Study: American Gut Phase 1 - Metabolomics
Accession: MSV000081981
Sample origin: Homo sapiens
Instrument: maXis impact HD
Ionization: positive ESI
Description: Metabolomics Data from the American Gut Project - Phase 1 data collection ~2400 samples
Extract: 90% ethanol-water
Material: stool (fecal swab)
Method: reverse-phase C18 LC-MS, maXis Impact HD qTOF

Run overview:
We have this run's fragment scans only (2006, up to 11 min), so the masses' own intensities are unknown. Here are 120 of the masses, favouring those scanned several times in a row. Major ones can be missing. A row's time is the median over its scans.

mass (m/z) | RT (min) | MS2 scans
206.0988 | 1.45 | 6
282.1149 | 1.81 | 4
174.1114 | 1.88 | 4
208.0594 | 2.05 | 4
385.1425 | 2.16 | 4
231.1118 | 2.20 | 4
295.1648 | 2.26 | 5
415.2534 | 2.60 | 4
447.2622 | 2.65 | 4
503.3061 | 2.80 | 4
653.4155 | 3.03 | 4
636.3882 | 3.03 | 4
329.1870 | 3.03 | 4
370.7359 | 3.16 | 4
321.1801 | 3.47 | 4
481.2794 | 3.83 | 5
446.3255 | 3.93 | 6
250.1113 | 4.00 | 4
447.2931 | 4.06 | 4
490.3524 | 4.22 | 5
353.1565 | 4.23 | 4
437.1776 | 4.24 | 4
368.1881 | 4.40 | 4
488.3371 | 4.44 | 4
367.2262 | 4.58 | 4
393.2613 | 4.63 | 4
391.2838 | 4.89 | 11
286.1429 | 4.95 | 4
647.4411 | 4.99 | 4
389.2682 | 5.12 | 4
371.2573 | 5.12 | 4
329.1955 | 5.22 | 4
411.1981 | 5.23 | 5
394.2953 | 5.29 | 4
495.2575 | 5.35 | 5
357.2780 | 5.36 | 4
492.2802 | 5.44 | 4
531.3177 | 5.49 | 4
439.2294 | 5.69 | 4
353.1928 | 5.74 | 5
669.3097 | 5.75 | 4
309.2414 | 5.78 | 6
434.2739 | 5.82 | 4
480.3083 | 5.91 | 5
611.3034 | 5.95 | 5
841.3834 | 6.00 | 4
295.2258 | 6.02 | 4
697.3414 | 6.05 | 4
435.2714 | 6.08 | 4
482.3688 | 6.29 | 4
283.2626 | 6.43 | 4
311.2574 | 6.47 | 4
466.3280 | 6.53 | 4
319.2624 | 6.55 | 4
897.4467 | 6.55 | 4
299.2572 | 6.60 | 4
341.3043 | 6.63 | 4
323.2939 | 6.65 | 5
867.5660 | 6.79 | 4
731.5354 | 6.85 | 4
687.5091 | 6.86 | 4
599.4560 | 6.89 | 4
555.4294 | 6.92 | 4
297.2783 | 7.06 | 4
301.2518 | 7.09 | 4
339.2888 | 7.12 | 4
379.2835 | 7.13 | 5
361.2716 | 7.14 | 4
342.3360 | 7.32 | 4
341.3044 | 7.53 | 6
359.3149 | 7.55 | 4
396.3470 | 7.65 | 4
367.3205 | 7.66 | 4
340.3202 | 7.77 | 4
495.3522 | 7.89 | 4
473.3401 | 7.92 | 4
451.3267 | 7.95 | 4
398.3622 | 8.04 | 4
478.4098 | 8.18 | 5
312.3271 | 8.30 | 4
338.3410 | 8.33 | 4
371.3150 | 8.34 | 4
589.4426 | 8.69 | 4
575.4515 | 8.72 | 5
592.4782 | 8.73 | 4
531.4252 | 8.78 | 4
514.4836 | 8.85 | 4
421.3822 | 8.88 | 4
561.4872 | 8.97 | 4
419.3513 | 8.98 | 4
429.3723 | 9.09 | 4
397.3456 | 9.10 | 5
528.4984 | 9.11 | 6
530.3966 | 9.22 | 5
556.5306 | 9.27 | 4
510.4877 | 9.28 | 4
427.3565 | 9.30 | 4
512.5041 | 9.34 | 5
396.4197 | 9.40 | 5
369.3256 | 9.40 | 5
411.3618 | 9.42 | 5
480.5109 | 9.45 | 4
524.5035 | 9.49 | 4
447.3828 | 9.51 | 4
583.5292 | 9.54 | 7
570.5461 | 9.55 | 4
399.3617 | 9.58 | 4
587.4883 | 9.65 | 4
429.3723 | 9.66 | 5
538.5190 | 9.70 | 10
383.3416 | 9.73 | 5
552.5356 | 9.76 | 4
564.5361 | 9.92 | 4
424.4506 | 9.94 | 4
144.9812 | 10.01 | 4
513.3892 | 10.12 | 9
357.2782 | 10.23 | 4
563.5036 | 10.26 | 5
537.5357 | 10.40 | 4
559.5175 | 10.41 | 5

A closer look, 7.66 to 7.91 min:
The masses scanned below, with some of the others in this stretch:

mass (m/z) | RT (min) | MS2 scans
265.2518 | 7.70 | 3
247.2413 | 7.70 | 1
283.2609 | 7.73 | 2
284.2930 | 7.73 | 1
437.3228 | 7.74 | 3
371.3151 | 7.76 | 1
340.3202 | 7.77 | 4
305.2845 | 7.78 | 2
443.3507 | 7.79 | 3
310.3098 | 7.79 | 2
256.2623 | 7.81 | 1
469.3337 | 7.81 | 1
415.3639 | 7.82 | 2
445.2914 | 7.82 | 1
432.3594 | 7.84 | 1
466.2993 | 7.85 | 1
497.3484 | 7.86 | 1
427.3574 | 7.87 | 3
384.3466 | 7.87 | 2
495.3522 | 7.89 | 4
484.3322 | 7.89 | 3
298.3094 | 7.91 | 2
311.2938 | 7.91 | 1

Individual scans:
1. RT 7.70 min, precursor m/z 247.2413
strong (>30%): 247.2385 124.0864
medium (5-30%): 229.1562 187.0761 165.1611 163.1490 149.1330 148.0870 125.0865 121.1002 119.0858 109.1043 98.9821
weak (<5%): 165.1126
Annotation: Best ion formula, uncertain: C18H31+. This scan alone may not settle the call. Much of the strong signal is not assigned to this ion.

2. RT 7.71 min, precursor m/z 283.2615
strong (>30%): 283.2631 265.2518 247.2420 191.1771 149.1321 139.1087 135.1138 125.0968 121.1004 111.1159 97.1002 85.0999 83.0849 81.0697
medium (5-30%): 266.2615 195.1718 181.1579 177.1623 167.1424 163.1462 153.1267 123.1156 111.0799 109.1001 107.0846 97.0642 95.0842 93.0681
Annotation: The ion is C18H35O2+.
Fragment ions:
283.2631 = C18H35O2+ precursor
265.2518 = C18H33O+ loss of H2O
247.2420 = C18H31+ loss of 2 H2O
195.1718 = C13H23O+ loss of C5H12O
181.1579 = C12H21O+ loss of C6H14O
167.1424 = C11H19O+ loss of C7H16O
153.1267 = C10H17O+ loss of C8H18O
149.1321 = C11H17+
125.0968 = C8H13O+ loss of C10H22O
123.1156 = C9H15+ loss of C9H20O2
121.1004 = C9H13+
111.1159 = C8H15+ loss of C10H20O2
111.0799 = C7H11O+ loss of C11H24O
109.1001 = C8H13+ loss of C10H22O2
107.0846 = C8H11+
97.1002 = C7H13+ loss of C11H22O2
97.0642 = C6H9O+ loss of C12H26O
95.0842 = C7H11+ loss of C11H24O2
93.0681 = C7H9+
85.0999 = C6H13+ loss of C12H22O2
83.0849 = C6H11+
81.0697 = C6H9+

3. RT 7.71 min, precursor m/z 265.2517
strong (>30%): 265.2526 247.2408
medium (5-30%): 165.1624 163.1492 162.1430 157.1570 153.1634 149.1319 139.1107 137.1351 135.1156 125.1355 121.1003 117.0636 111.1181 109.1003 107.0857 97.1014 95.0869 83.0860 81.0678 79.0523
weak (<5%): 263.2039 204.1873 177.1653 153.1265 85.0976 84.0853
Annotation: The ion is C18H33O+. Class: Fatty Acyls.
Fragment ions:
265.2526 = C18H33O+ precursor
247.2408 = C18H31+ loss of H2O
165.1624 = C12H21+ loss of C6H12O
157.1570 = C10H21O+ loss of C8H12
153.1634 = C11H21+ loss of C7H12O
153.1265 = C10H17O+ loss of C8H16
149.1319 = C11H17+ loss of C7H16O
139.1107 = C9H15O+ loss of C9H18
135.1156 = C10H15+ loss of C8H18O
121.1003 = C9H13+ loss of C9H20O
109.1003 = C8H13+ loss of C10H20O
107.0857 = C8H11+ loss of C10H22O
97.1014 = C7H13+ loss of C11H20O
83.0860 = C6H11+ loss of C12H22O
79.0523 = C6H7+ loss of C12H26O

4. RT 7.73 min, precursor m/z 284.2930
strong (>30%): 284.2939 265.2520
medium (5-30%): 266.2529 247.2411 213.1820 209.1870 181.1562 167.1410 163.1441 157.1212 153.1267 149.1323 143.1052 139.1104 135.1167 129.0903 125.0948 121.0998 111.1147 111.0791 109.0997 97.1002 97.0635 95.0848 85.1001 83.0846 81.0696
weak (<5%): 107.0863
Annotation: Ion C18H38NO+, likely [M+H]+ of C18H37NO; structure open.
Fragment ions:
284.2939 = C18H38NO+ precursor
153.1267 = C10H17O+
149.1323 = C11H17+
139.1104 = C9H15O+
135.1167 = C10H15+
125.0948 = C8H13O+
121.0998 = C9H13+
111.1147 = C8H15+ loss of C10H23NO
111.0791 = C7H11O+
109.0997 = C8H13+
107.0863 = C8H11+
97.1002 = C7H13+ loss of C11H25NO
97.0635 = C6H9O+
95.0848 = C7H11+
85.1001 = C6H13+ loss of C12H25NO
83.0846 = C6H11+
81.0696 = C6H9+

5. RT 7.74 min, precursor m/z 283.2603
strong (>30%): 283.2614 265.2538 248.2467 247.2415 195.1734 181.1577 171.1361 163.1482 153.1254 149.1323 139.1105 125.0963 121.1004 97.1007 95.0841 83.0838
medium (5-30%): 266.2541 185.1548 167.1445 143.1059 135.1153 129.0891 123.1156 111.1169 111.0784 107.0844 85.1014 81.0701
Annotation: The ion is C18H35O2+. Class: Fatty Acyls.
Fragment ions:
283.2614 = C18H35O2+ precursor
247.2415 = C18H31+ loss of 2 H2O
195.1734 = C13H23O+ loss of C5H12O
181.1577 = C12H21O+ loss of C6H14O
171.1361 = C10H19O2+ loss of C8H16
153.1254 = C10H17O+ loss of C8H18O
149.1323 = C11H17+
143.1059 = C8H15O2+ loss of C10H20
139.1105 = C9H15O+ loss of C9H20O
135.1153 = C10H15+
129.0891 = C7H13O2+ loss of C11H22
125.0963 = C8H13O+ loss of C10H22O
123.1156 = C9H15+ loss of C9H20O2
121.1004 = C9H13+
111.1169 = C8H15+ loss of C10H20O2
111.0784 = C7H11O+ loss of C11H24O
107.0844 = C8H11+
97.1007 = C7H13+ loss of C11H22O2
95.0841 = C7H11+ loss of C11H24O2
85.1014 = C6H13+ loss of C12H22O2
83.0838 = C6H11+
81.0701 = C6H9+

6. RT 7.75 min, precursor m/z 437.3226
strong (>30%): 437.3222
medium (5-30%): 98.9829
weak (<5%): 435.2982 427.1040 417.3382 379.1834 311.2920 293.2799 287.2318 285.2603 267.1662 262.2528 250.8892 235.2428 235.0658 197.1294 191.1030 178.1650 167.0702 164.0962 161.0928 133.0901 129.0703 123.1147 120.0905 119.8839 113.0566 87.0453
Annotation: Best ion formula, uncertain: C24H46NaO5+. This ion alone may not settle the call.
Fragment ions:
437.3222 = C24H46NaO5+ precursor
311.2920 = C20H39O2+ loss of C4H7NaO3
287.2318 = C18H32NaO+ loss of C6H14O4
235.2428 = C17H31+
191.1030 = C10H16NaO2+
167.0702 = C9H11O3+
161.0928 = C9H14NaO+
129.0703 = C10H9+
113.0566 = C4H10NaO2+

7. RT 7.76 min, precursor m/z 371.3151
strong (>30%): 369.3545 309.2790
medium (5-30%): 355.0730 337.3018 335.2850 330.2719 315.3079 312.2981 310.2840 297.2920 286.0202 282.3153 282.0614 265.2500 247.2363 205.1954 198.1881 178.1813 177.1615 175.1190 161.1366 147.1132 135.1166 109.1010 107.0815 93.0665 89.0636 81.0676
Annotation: Best ion formula, uncertain: C22H43O4+.
Fragment ions:
309.2790 = C20H37O2+ loss of C2H6O2
265.2500 = C18H33O+ loss of C4H10O3
177.1615 = C13H21+
135.1166 = C10H15+
109.1010 = C8H13+

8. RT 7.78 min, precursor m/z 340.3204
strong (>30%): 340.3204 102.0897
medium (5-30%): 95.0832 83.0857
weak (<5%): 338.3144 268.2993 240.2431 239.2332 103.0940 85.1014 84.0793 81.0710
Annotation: The ion is C21H42NO2+.
Fragment ions:
340.3204 = C21H42NO2+ precursor
268.2993 = C18H38N+ loss of C3H4O2
102.0897 = C5H12NO+
85.1014 = C6H13+
84.0793 = C5H10N+
83.0857 = C6H11+

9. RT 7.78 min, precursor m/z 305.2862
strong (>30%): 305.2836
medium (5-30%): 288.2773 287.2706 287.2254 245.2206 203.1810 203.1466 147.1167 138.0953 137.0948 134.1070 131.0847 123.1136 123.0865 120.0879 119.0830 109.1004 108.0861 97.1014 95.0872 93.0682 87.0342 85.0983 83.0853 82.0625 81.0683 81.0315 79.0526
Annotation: The ion is C21H37O+. This scan alone may not settle the call.
Fragment ions:
305.2836 = C21H37O+ precursor
287.2706 = C21H35+ loss of H2O
147.1167 = C11H15+ loss of C10H22O
137.0948 = C9H13O+ loss of C12H24
131.0847 = C10H11+
109.1004 = C8H13+ loss of C13H24O
97.1014 = C7H13+
93.0682 = C7H9+
83.0853 = C6H11+
81.0683 = C6H9+
81.0315 = C5H5O+
79.0526 = C6H7+
Candidates for C21H36O [M+H]+, with the chance of each:
CCCCCCCCCCCC=CCCCCc1ccco1 (in silico), p=5%
14-methylicos-4-en-1-yn-3-one, C#CC(=O)C=CCCCCCCCCC(C)CCCCCC, p=4%
9S,10R-Epoxy-1,3Z,6Z-heneicosatriene, C=CC=CCC=CCC1OC1CCCCCCCCCCC, p=3%
something else, p=88%

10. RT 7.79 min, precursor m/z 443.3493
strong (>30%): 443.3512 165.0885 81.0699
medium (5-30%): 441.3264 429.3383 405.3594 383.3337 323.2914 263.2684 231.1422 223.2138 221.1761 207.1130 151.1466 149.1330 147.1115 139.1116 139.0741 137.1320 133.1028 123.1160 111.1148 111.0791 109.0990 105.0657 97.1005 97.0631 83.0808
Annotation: Best ion formula, uncertain: C29H47O3+. This scan alone may not settle the call.

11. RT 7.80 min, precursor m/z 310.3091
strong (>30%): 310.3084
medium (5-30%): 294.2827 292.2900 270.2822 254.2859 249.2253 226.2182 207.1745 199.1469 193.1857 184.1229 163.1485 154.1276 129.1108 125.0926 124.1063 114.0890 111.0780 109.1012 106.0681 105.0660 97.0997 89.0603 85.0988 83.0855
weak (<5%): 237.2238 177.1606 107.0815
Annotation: The ion is C20H40NO+. This scan alone may not settle the call.

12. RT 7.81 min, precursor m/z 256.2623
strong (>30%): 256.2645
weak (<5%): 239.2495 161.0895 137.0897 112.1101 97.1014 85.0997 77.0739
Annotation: Ion C16H34NO+, likely [M+H]+ of C16H33NO; structure open.

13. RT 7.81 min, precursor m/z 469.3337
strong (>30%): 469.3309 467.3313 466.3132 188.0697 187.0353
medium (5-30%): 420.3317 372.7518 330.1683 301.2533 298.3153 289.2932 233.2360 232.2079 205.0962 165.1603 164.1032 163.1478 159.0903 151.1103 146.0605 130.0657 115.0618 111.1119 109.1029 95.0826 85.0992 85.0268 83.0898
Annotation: Best ion formula, uncertain: C30H45O4+. This scan alone may not settle the call. Much of the strong signal is not assigned to this ion.

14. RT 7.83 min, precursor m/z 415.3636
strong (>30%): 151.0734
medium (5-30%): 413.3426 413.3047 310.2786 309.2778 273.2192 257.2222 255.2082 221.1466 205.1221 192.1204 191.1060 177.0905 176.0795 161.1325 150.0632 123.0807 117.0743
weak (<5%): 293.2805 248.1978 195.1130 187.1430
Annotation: Fragments with one fitting formula: 161.1325 C12H17+, 123.0807 C8H11O+.

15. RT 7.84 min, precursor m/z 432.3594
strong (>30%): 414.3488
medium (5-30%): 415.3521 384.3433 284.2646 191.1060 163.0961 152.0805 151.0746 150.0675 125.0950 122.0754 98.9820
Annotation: Best ion formula, uncertain: C26H46N3O2+. This scan alone may not settle the call.
Fragment ions:
414.3488 = C26H44N3O+ loss of H2O
191.1060 = C12H15O2+
151.0746 = C9H11O2+
125.0950 = C8H13O+

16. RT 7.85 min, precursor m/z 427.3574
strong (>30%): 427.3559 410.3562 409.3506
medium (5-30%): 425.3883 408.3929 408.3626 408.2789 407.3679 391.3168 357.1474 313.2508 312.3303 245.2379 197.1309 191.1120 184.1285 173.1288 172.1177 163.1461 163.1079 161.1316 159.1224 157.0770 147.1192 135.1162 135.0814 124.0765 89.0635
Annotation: Best ion formula, uncertain: C29H47O2+.

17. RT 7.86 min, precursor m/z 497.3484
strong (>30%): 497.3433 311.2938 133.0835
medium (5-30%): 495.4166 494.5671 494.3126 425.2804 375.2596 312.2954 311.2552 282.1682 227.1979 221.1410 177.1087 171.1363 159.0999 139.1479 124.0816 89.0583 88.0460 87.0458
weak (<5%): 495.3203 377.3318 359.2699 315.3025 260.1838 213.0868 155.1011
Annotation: Best ion formula, uncertain: C26H50NaO7+.
Fragment ions:
497.3433 = C26H50NaO7+ precursor
311.2938 = C20H39O2+ loss of C6H11NaO5
227.1979 = C14H27O2+
171.1363 = C10H19O2+
159.0999 = C8H15O3+
139.1479 = C10H19+

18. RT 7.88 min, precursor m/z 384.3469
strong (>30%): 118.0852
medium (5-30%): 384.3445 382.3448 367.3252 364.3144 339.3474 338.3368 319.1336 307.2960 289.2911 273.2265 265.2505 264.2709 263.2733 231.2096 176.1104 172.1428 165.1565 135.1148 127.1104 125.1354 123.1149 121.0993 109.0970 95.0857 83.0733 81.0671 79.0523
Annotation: Ion C23H46NO3+, likely [M+H]+ of C23H45NO3; structure open. Class: Carboxylic acids and derivatives.
Fragment ions:
384.3445 = C23H46NO3+ precursor
338.3368 = C22H44NO+ loss of CH2O2
307.2960 = C21H39O+ loss of C2H7NO2
265.2505 = C18H33O+ loss of C5H13NO2
263.2733 = C19H35+ loss of C4H11NO3
135.1148 = C10H15+
127.1104 = C8H15O+
123.1149 = C9H15+
121.0993 = C9H13+
118.0852 = C5H12NO2+
95.0857 = C7H11+
79.0523 = C6H7+
Candidates for C23H45NO3 [M+H]+, with the chance of each:
N-Stearoyl valine, CCCCCCCCCCCCCCCCCC(=O)NC(C(=O)O)C(C)C, p=20%
2-(octadecanoylamino)pentanoic acid, CCCCCCCCCCCCCCCCCC(=O)NC(CCC)C(=O)O, p=11%
something else, p=69%

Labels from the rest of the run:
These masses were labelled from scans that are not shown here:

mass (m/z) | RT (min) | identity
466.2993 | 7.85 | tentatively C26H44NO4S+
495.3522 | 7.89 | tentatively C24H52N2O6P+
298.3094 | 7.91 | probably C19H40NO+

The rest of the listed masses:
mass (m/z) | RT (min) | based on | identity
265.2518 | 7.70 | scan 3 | C18H33O+
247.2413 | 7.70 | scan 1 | tentatively C18H31+ (the spectrum may be mixed)
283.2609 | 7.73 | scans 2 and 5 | C18H35O2+
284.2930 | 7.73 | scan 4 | probably C18H37NO [M+H]+
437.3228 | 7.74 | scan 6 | tentatively C24H46NaO5+
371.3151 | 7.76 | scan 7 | tentatively C22H43O4+
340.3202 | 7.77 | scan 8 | C21H42NO2+
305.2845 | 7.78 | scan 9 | probably C21H37O+
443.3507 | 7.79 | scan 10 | tentatively C29H47O3+
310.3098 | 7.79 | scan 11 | probably C20H40NO+
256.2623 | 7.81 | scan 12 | probably C16H33NO [M+H]+
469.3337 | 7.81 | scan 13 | tentatively C30H45O4+ (the spectrum may be mixed)
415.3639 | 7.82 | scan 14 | no label
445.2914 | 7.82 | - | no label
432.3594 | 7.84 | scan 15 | tentatively C26H46N3O2+
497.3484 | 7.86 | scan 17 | tentatively C26H50NaO7+
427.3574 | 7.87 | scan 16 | tentatively C29H47O2+
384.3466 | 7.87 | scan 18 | probably C23H45NO3 [M+H]+
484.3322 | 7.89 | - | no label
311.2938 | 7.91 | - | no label